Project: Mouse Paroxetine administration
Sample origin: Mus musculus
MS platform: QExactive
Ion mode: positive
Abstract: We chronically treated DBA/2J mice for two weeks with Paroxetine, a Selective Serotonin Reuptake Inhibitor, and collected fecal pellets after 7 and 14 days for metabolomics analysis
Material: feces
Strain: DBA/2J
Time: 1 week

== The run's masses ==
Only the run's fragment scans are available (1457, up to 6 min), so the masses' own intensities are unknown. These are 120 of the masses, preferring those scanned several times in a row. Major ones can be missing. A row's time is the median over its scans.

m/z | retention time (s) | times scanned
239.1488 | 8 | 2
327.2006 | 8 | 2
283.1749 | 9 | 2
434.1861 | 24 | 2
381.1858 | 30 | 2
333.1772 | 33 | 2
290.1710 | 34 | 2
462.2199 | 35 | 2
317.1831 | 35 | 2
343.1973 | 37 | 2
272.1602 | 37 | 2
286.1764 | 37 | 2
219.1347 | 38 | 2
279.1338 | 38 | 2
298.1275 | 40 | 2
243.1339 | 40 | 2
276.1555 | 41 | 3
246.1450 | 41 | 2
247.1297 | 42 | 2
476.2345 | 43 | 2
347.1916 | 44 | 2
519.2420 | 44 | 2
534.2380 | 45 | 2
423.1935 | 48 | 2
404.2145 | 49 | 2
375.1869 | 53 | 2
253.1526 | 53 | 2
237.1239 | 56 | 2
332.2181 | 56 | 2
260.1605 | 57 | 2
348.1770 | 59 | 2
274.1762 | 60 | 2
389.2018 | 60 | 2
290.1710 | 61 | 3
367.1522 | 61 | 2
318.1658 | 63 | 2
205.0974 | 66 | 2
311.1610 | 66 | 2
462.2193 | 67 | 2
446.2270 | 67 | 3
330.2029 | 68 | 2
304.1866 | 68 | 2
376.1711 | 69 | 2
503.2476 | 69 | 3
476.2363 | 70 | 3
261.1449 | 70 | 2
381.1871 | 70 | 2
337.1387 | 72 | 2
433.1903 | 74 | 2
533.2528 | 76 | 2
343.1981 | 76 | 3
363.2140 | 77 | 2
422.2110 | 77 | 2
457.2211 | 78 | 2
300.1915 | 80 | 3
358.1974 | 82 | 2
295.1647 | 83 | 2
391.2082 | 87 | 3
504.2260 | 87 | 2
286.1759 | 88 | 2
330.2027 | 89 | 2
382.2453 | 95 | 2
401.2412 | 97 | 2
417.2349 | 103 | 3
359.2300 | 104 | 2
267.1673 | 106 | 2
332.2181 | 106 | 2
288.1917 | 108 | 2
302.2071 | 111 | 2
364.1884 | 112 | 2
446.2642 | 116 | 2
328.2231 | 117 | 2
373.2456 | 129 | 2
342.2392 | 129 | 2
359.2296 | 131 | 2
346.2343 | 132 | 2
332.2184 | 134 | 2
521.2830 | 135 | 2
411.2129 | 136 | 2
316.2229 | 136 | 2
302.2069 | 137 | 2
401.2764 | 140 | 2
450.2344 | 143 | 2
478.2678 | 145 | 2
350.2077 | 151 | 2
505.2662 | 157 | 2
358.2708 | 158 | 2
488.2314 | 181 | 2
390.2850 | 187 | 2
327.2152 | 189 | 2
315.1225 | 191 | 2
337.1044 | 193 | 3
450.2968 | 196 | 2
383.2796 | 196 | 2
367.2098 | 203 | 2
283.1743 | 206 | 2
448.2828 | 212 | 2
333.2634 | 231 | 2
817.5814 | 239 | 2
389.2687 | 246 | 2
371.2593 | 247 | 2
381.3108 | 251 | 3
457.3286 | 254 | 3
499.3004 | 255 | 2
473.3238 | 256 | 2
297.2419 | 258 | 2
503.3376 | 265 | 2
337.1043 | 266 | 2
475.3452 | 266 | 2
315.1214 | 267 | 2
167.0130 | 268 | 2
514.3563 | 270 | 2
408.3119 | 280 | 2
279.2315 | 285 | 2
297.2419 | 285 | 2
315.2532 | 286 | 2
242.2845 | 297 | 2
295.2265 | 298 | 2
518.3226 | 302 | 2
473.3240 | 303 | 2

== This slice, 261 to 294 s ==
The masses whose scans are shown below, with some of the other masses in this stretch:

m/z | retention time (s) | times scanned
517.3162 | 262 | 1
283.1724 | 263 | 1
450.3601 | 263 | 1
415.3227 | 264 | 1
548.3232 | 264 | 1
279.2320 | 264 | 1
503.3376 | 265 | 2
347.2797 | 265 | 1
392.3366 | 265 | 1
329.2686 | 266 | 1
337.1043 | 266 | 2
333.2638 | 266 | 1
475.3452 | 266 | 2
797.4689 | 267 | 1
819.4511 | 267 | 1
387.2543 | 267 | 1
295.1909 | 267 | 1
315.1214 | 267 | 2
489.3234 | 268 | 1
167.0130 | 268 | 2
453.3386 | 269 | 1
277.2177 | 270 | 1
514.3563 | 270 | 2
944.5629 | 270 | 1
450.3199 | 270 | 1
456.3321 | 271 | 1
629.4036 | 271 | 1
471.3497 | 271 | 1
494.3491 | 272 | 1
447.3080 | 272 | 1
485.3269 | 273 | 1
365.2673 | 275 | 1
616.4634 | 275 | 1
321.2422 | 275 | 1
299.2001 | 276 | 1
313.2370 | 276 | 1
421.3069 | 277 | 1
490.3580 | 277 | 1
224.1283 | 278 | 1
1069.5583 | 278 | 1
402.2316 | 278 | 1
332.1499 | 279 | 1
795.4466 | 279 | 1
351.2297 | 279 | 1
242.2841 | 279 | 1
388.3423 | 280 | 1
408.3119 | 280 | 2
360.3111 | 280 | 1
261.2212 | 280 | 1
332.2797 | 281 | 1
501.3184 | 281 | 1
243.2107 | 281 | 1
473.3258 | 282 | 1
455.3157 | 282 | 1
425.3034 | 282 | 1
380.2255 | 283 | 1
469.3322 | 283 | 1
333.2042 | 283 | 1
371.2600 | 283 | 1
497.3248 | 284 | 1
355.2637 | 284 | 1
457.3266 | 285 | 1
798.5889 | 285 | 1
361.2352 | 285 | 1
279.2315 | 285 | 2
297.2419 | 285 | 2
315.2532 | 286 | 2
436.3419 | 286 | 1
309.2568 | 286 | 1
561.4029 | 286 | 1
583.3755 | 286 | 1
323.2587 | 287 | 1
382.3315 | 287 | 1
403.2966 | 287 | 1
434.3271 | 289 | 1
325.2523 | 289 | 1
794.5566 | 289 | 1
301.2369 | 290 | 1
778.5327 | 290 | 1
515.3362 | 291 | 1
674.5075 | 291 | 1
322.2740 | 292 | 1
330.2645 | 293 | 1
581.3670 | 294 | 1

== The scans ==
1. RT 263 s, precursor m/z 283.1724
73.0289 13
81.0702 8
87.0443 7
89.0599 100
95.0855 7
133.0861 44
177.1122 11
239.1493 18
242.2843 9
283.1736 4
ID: Fragment formulas: 239.1493 C10H23O6+, 133.0861 C6H13O3+, 89.0599 C4H9O2+, 73.0289 C3H5O2+. C12H27O7+; most likely C12H26O7 as [M+H]+. No structure assigned.
Possible structures for C12H26O7 [M+H]+ (probability):
- Hexaethylene glycol, OCCOCCOCCOCCOCCOCCO, p=0.45
- not listed, p=0.55

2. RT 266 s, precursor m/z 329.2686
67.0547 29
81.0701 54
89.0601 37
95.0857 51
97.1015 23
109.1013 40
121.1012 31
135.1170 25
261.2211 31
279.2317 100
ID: Assigned ions: 279.2317 C18H31O2+, 95.0857 C7H11+, 81.0701 C6H9+. C19H37O4+; most likely C19H36O4 as [M+H]+. No structure assigned.

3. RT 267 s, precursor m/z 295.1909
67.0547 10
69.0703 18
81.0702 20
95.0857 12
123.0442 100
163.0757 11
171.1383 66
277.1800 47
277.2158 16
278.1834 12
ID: Fragments: 171.1383 C10H19O2+, 123.0442 C7H7O2+. Composition C17H27O4+; not identified further.

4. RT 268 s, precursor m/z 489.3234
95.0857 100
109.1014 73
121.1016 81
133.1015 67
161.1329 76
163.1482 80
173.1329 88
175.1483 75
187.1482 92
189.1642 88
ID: Peaks explained: 189.1642 C14H21+, 187.1482 C14H19+, 173.1329 C13H17+, 163.1482 C12H19+, 121.1016 C9H13+, 95.0857 C7H11+. Composition C29H45O6+; not identified further.

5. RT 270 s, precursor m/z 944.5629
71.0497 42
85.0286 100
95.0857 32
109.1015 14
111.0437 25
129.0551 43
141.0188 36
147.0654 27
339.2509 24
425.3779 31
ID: Likely CC1OC(OC2C(OC3C(OC4CCC5(C)C(CCC6(C)C5CC=C5C7CC(C)(C)CC(O)C7(C)CCC56C)C4(C)C)OC(C(=O)O)C(O)C3O)OC(CO)C(O)C2O)C(O)C(O)C1O or a close isomer (C48H78O17, [M+NH4]+). Class: Organooxygen compounds.
Possible structures for C48H78O17 [M+NH4]+ (probability):
- CC1OC(OC2C(OC3C(OC4CCC5(C)C(CCC6(C)C5CC=C5C7CC(C)(C)CC(O)C7(C)CCC56C)C4(C)C)OC(C(=O)O)C(O)C3O)OC(CO)C(O)C2O)C(O)C(O)C1O, p=0.22
- not listed, p=0.78

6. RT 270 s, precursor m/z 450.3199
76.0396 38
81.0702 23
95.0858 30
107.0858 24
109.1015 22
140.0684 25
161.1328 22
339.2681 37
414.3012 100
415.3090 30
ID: Neutral losses: H4O2 (two waters) to 414.3012. Formula C26H43NO5, ion [M+H]+. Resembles Glycoursodeoxycholic acid (CC(CCC(=O)NCC(=O)O)C1CCC2C3C(O)CC4CC(O)CCC4(C)C3CCC12C) but not peak for peak; possibly an isomer. The spectrum does not separate it from glycodeoxycholic acid (CC(CCC(=O)NCC(=O)O)C1CCC2C3CCC4CC(O)CCC4(C)C3CC(O)C12C).

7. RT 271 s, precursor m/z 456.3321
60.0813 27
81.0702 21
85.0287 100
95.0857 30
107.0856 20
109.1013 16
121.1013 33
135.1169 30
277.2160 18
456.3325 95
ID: Fragments are those of a acylcarnitine. Mass fits CAR 18:2;O2, C25H45NO6, as [M+H]+. The places of the oxygens and of any double bond are not determined.

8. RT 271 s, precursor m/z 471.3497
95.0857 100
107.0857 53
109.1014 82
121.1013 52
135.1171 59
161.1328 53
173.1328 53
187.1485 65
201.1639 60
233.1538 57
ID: C30H47O4+; most likely C30H46O4 as [M+H]+. No structure assigned. Class: Prenol lipids.

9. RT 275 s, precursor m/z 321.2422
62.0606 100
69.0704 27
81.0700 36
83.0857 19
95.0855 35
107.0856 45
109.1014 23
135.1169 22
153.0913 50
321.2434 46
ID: Composition C20H33O3+; not identified further.

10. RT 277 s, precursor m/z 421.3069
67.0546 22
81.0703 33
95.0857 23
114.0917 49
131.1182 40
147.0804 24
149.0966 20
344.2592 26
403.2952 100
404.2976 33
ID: C24H41N2O4+; most likely C24H40N2O4 as [M+H]+. No structure assigned.

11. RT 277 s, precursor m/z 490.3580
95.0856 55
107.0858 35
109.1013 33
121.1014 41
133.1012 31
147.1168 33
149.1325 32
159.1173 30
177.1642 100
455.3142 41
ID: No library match. Formula: undetermined. Small ions: 147.1168 C11H15+, 121.1014 C9H13+, 109.1013 C8H13+, 107.0858 C8H11+, 95.0856 C7H11+.

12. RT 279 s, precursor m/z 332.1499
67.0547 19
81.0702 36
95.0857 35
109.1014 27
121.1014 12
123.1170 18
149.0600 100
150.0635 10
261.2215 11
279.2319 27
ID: Likely Diethylene glycol dibenzoate, O=C(OCCOCCOC(=O)c1ccccc1)c1ccccc1 or a close isomer (C18H18O5, [M+NH4]+).
Possible structures for C18H18O5 [M+NH4]+ (probability):
- Diethylene glycol dibenzoate, O=C(OCCOCCOC(=O)c1ccccc1)c1ccccc1, p=0.40
- not listed, p=0.60

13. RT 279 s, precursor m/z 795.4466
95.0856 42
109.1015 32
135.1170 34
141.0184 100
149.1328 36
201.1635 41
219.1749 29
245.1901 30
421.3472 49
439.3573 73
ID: C42H67O14+; most likely C42H66O14 as [M+H]+. No structure assigned. Class: Prenol lipids.
Possible structures for C42H66O14 [M+H]+ (probability):
- CC1(C)CC(=O)C2(C)CCC3(C)C(=CCC4C5(C)CCC(OC6OC(C(=O)O)C(O)C(O)C6OC6OC(CO)C(O)C(O)C6O)C(C)(CO)C5CCC43C)C2C1, p=0.14
- not listed, p=0.86

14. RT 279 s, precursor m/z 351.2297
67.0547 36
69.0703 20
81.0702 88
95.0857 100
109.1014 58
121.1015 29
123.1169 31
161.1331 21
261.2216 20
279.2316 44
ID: Ion formula probably C24H31O2+. Possibly formed in the source.

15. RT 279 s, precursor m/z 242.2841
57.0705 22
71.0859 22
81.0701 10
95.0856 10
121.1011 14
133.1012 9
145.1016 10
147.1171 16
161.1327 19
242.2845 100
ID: Composition C16H36N+; not identified further.

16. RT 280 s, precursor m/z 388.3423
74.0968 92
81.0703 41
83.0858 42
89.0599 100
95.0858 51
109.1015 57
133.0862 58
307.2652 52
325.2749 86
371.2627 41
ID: Composition C22H46NO4+; not identified further.

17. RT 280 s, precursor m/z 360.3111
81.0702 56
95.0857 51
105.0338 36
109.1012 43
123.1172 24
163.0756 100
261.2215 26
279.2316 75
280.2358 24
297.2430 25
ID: C20H42NO4+; most likely C20H38O4 as [M+NH4]+. No structure assigned.

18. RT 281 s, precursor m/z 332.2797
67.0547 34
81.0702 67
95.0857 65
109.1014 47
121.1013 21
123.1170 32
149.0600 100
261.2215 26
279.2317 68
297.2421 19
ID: Fragment formulas: 279.2317 C18H31O2+, 81.0702 C6H9+. C18H38NO4+; most likely C18H34O4 as [M+NH4]+. No structure assigned.

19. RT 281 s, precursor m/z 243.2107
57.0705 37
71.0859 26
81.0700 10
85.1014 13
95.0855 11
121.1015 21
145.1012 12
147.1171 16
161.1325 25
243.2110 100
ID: Assigned ions: 161.1325 C12H17+, 147.1171 C11H15+, 121.1015 C9H13+, 85.1014 C6H13+, 71.0859 C5H11+, 57.0705 C4H9+. Composition C18H27+; not identified further.

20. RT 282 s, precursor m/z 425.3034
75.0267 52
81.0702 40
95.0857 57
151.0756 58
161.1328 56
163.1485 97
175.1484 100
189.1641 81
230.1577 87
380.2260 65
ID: Assigned product ions: 175.1484 C13H19+, 163.1485 C12H19+. C28H41O3+; most likely C28H40O3 as [M+H]+. No structure assigned.

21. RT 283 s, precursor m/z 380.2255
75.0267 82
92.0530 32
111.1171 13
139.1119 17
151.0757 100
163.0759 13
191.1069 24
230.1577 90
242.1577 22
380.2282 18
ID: C21H34NO3S+; most likely C21H33NO3S as [M+H]+. No structure assigned. Class: Benzopyrans.
Possible structures for C21H33NO3S [M+H]+ (probability):
- CSCCNC(=O)C(C)CCCC1(C)CCc2cc(O)c(C)c(C)c2O1 (in silico), p=0.21
- not listed, p=0.79

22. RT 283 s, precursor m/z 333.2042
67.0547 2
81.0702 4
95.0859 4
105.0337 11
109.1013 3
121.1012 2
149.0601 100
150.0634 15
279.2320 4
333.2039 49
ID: C18H30NaO4+; most likely C18H30O4 as [M+Na]+. No structure assigned. A better scan would help confirm this.

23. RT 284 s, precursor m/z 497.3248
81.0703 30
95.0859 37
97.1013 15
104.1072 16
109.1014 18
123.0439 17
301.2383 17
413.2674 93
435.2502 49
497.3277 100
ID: C29H46NaO5+; most likely C29H46O5 as [M+Na]+. No structure assigned. A better scan would help confirm this.

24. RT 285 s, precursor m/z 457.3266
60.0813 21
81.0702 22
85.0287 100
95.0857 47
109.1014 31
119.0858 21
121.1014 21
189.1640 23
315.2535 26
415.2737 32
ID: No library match. Formula: undetermined. Small ions: 121.1014 C9H13+, 109.1014 C8H13+, 95.0857 C7H11+, 85.0287 C4H5O2+, 81.0702 C6H9+.

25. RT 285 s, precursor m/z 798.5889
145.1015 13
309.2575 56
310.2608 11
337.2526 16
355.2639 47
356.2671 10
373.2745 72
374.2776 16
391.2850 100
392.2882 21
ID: Likely 12-Ketolithocholic acid, CC(CCC(=O)O)C1CCC2C3CCC4CC(O)CCC4(C)C3CC(=O)C12C or a close isomer (C24H38O4, [2M+NH4]+). Class: Steroids and steroid derivatives. Another ion of the same compound would help confirm this.

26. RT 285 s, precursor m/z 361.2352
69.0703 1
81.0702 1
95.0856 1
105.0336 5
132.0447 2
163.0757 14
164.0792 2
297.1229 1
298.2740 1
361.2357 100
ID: Fragments: 163.0757 C10H11O2+, 105.0336 C7H5O+, 95.0856 C7H11+, 81.0702 C6H9+, 69.0703 C5H9+. Ion formula probably C20H34NaO4+.

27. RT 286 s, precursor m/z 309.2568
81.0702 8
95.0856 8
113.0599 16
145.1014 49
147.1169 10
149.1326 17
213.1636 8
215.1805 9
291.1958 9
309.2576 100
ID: Ion formula probably C23H33+. Possibly formed in the source.

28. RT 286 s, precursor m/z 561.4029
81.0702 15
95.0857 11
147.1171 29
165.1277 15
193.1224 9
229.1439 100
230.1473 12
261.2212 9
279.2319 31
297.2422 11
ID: Composition C30H57O9+; not identified further.

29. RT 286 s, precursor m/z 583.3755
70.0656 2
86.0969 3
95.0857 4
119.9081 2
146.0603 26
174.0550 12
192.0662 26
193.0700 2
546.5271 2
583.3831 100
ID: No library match. Candidate ion formulas, none certain: C34H51N2O6+ 0.17. Small ions: 95.0857 C7H11+, 86.0969 C5H12N+, 70.0656 C4H8N+.

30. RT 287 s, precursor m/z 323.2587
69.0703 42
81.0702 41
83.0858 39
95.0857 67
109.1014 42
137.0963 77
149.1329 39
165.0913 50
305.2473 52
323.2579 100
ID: Fragments: 305.2473 C20H33O2+, 137.0963 C9H13O+, 95.0857 C7H11+. Composition C20H35O3+; not identified further.

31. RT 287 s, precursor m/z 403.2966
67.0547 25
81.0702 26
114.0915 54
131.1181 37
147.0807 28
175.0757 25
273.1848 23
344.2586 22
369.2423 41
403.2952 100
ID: Ion formula probably C24H39N2O3+.

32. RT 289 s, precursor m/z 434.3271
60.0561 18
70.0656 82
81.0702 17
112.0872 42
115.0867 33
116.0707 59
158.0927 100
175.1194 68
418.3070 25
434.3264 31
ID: Composition C26H44NO4+; not identified further. A better scan would help confirm this.

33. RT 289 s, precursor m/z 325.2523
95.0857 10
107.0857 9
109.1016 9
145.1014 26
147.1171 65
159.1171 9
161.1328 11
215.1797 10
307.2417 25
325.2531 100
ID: Composition C23H33O+; not identified further.

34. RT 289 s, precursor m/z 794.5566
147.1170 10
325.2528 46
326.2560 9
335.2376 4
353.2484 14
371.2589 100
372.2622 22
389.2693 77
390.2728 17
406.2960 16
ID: C48H76NO8+; most likely C24H36O4 as [2M+NH4]+. No structure assigned. Another ion of the same compound would help confirm this.

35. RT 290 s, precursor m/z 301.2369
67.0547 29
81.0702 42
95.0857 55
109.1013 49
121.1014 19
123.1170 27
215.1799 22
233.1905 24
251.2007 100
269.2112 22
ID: Assigned ions: 251.2007 C16H27O2+, 109.1013 C8H13+, 95.0857 C7H11+, 81.0702 C6H9+. C17H33O4+; most likely C17H32O4 as [M+H]+. No structure assigned.
Possible structures for C17H32O4 [M+H]+ (probability):
- methyl 16-hydroxy-9-oxohexadecanoate, COC(=O)CCCCCCCC(=O)CCCCCCCO, p=0.49
- methyl 16-hydroxy-8-oxohexadecanoate, COC(=O)CCCCCCC(=O)CCCCCCCCO, p=0.05
- not listed, p=0.46

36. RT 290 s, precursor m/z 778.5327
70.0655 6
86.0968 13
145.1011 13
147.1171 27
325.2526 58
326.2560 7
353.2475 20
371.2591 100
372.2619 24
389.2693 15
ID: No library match. Formula: undetermined. Small ions: 147.1171 C11H15+, 145.1011 C11H13+, 86.0968 C5H12N+, 70.0655 C4H8N+.

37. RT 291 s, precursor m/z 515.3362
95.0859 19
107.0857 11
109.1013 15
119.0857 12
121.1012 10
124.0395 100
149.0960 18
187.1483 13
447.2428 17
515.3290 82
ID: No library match. Formula: undetermined. Small ions: 121.1012 C9H13+, 119.0857 C9H11+, 109.1013 C8H13+, 107.0857 C8H11+, 95.0859 C7H11+.

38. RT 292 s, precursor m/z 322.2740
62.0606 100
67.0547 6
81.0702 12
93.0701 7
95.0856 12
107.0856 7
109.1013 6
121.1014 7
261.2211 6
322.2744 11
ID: Assigned product ions: 81.0702 C6H9+, 62.0606 C2H8NO+. Tentatively the lipid NAE 18:3 (C20H35NO2, [M+H]+).

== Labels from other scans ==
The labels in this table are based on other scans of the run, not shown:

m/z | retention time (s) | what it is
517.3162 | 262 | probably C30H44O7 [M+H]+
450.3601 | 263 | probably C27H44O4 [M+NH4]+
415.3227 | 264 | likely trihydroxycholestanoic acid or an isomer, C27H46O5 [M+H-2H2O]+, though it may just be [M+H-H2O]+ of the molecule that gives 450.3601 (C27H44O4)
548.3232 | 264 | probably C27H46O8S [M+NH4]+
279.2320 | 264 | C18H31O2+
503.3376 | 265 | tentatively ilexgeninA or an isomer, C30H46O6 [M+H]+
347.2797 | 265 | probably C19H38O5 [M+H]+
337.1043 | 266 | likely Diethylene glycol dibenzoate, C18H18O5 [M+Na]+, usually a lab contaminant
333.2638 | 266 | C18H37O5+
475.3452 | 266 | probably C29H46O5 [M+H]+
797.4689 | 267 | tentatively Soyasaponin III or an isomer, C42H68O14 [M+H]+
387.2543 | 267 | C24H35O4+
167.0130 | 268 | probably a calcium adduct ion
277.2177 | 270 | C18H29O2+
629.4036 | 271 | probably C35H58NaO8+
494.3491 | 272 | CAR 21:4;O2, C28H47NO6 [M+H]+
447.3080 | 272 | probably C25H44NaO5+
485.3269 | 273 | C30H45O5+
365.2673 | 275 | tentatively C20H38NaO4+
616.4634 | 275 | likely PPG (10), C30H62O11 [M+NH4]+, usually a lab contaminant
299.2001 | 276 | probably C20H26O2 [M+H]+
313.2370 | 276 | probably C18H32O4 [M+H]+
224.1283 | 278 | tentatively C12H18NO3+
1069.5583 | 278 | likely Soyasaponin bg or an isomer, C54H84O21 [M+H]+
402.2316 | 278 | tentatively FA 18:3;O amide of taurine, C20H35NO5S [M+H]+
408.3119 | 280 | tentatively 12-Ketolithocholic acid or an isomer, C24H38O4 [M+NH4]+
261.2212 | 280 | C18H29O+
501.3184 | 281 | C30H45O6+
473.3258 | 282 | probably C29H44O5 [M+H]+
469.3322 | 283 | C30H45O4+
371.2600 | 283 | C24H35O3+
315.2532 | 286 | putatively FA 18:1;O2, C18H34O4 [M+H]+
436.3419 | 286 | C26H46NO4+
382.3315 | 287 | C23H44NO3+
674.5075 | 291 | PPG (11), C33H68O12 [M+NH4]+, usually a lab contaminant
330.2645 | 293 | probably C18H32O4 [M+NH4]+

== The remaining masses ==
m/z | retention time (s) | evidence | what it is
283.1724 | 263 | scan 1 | probably C12H26O7 [M+H]+
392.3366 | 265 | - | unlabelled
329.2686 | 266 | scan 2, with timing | probably [M+H-H2O]+ of the molecule that gives 347.2797 (C19H38O5)
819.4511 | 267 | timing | probably [M+Na]+ of the molecule that gives 797.4689 (tentatively Soyasaponin III or an isomer)
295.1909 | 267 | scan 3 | C17H27O4+
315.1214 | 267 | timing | probably [M+H]+ of the molecule that gives 337.1043 (likely Diethylene glycol dibenzoate), usually a lab contaminant
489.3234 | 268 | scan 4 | C29H45O6+
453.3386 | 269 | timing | probably [M+H-H2O]+ of the molecule that gives 471.3497 (C30H46O4)
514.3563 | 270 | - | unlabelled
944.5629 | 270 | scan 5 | likely CC1OC(OC2C(OC3C(OC4CCC5(C)C(CCC6(C)C5CC=C5C7CC(C)(C)CC(O)C7(C)CCC56C)C4(C)C)OC(C(=O)O)C(O)C3O)OC(CO)C(O)C2O)C(O)C(O)C1O or an isomer, C48H78O17 [M+NH4]+
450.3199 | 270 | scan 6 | tentatively Glycoursodeoxycholic acid or an isomer, C26H43NO5 [M+H]+
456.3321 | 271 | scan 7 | CAR 18:2;O2, C25H45NO6 [M+H]+
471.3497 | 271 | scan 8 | probably C30H46O4 [M+H]+
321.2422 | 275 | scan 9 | C20H33O3+
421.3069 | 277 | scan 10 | probably C24H40N2O4 [M+H]+
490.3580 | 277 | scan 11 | unlabelled
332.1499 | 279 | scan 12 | likely Diethylene glycol dibenzoate or an isomer, C18H18O5 [M+NH4]+, usually a lab contaminant
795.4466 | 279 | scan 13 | probably C42H66O14 [M+H]+
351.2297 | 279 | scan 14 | tentatively C24H31O2+
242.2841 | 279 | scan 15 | probably C16H36N+
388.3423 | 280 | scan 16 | C22H46NO4+
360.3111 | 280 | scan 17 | probably C20H38O4 [M+NH4]+
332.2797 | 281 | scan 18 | probably C18H34O4 [M+NH4]+
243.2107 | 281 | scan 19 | C18H27+
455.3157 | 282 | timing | probably [M+H-H2O]+ of the molecule that gives 473.3258 (C29H44O5)
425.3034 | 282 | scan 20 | probably C28H40O3 [M+H]+
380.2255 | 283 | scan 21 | probably C21H33NO3S [M+H]+
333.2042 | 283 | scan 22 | probably C18H30O4 [M+Na]+
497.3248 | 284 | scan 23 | probably C29H46O5 [M+Na]+
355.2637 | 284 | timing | probably [M+H-2H2O]+ of the molecule that gives 798.5889 (likely 12-Ketolithocholic acid or an isomer)
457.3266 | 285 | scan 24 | unlabelled
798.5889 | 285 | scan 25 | likely 12-Ketolithocholic acid or an isomer, C24H38O4 [2M+NH4]+
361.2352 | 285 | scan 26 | tentatively C20H34NaO4+
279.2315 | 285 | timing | probably [M+H-2H2O]+ of the molecule that gives 315.2532 (putatively FA 18:1;O2)
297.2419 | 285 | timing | probably [M+H-H2O]+ of the molecule that gives 315.2532 (putatively FA 18:1;O2)
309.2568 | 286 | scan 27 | tentatively C23H33+
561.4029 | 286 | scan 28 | C30H57O9+
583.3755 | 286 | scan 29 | unlabelled
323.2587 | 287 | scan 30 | C20H35O3+
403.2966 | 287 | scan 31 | tentatively C24H39N2O3+
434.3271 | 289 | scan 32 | probably C26H44NO4+
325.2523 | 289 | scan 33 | C23H33O+
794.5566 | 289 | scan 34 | probably C24H36O4 [2M+NH4]+
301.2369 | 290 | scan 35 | probably C17H32O4 [M+H]+
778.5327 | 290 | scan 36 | unlabelled
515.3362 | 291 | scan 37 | unlabelled
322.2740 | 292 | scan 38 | tentatively NAE 18:3, C20H35NO2 [M+H]+
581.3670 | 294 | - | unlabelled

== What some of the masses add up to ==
- At 265 s, 2 masses probably come from one molecule, C19H38O5: 347.2797 [M+H]+ and 329.2686 [M+H-H2O]+.
- At 266 s, 2 masses probably come from one molecule, likely Diethylene glycol dibenzoate (C18H18O5), usually a lab contaminant: 337.1043 [M+Na]+ and 315.1214 [M+H]+.
- At 267 s, 2 masses probably come from one molecule, tentatively Soyasaponin III or an isomer (C42H68O14): 797.4689 [M+H]+ and 819.4511 [M+Na]+.
- At 271 s, 2 masses probably come from one molecule, C30H46O4: 471.3497 [M+H]+ and 453.3386 [M+H-H2O]+.
- At 282 s, 2 masses probably come from one molecule, C29H44O5: 473.3258 [M+H]+ and 455.3157 [M+H-H2O]+.
- At 285 s, 2 masses probably come from one molecule, likely 12-Ketolithocholic acid or an isomer (C24H38O4): 798.5889 [2M+NH4]+ and 355.2637 [M+H-2H2O]+.
- At 286 s, 3 masses probably come from one molecule, putatively FA 18:1;O2 (C18H34O4): 315.2532 [M+H]+, 297.2419 [M+H-H2O]+ and 279.2315 [M+H-2H2O]+.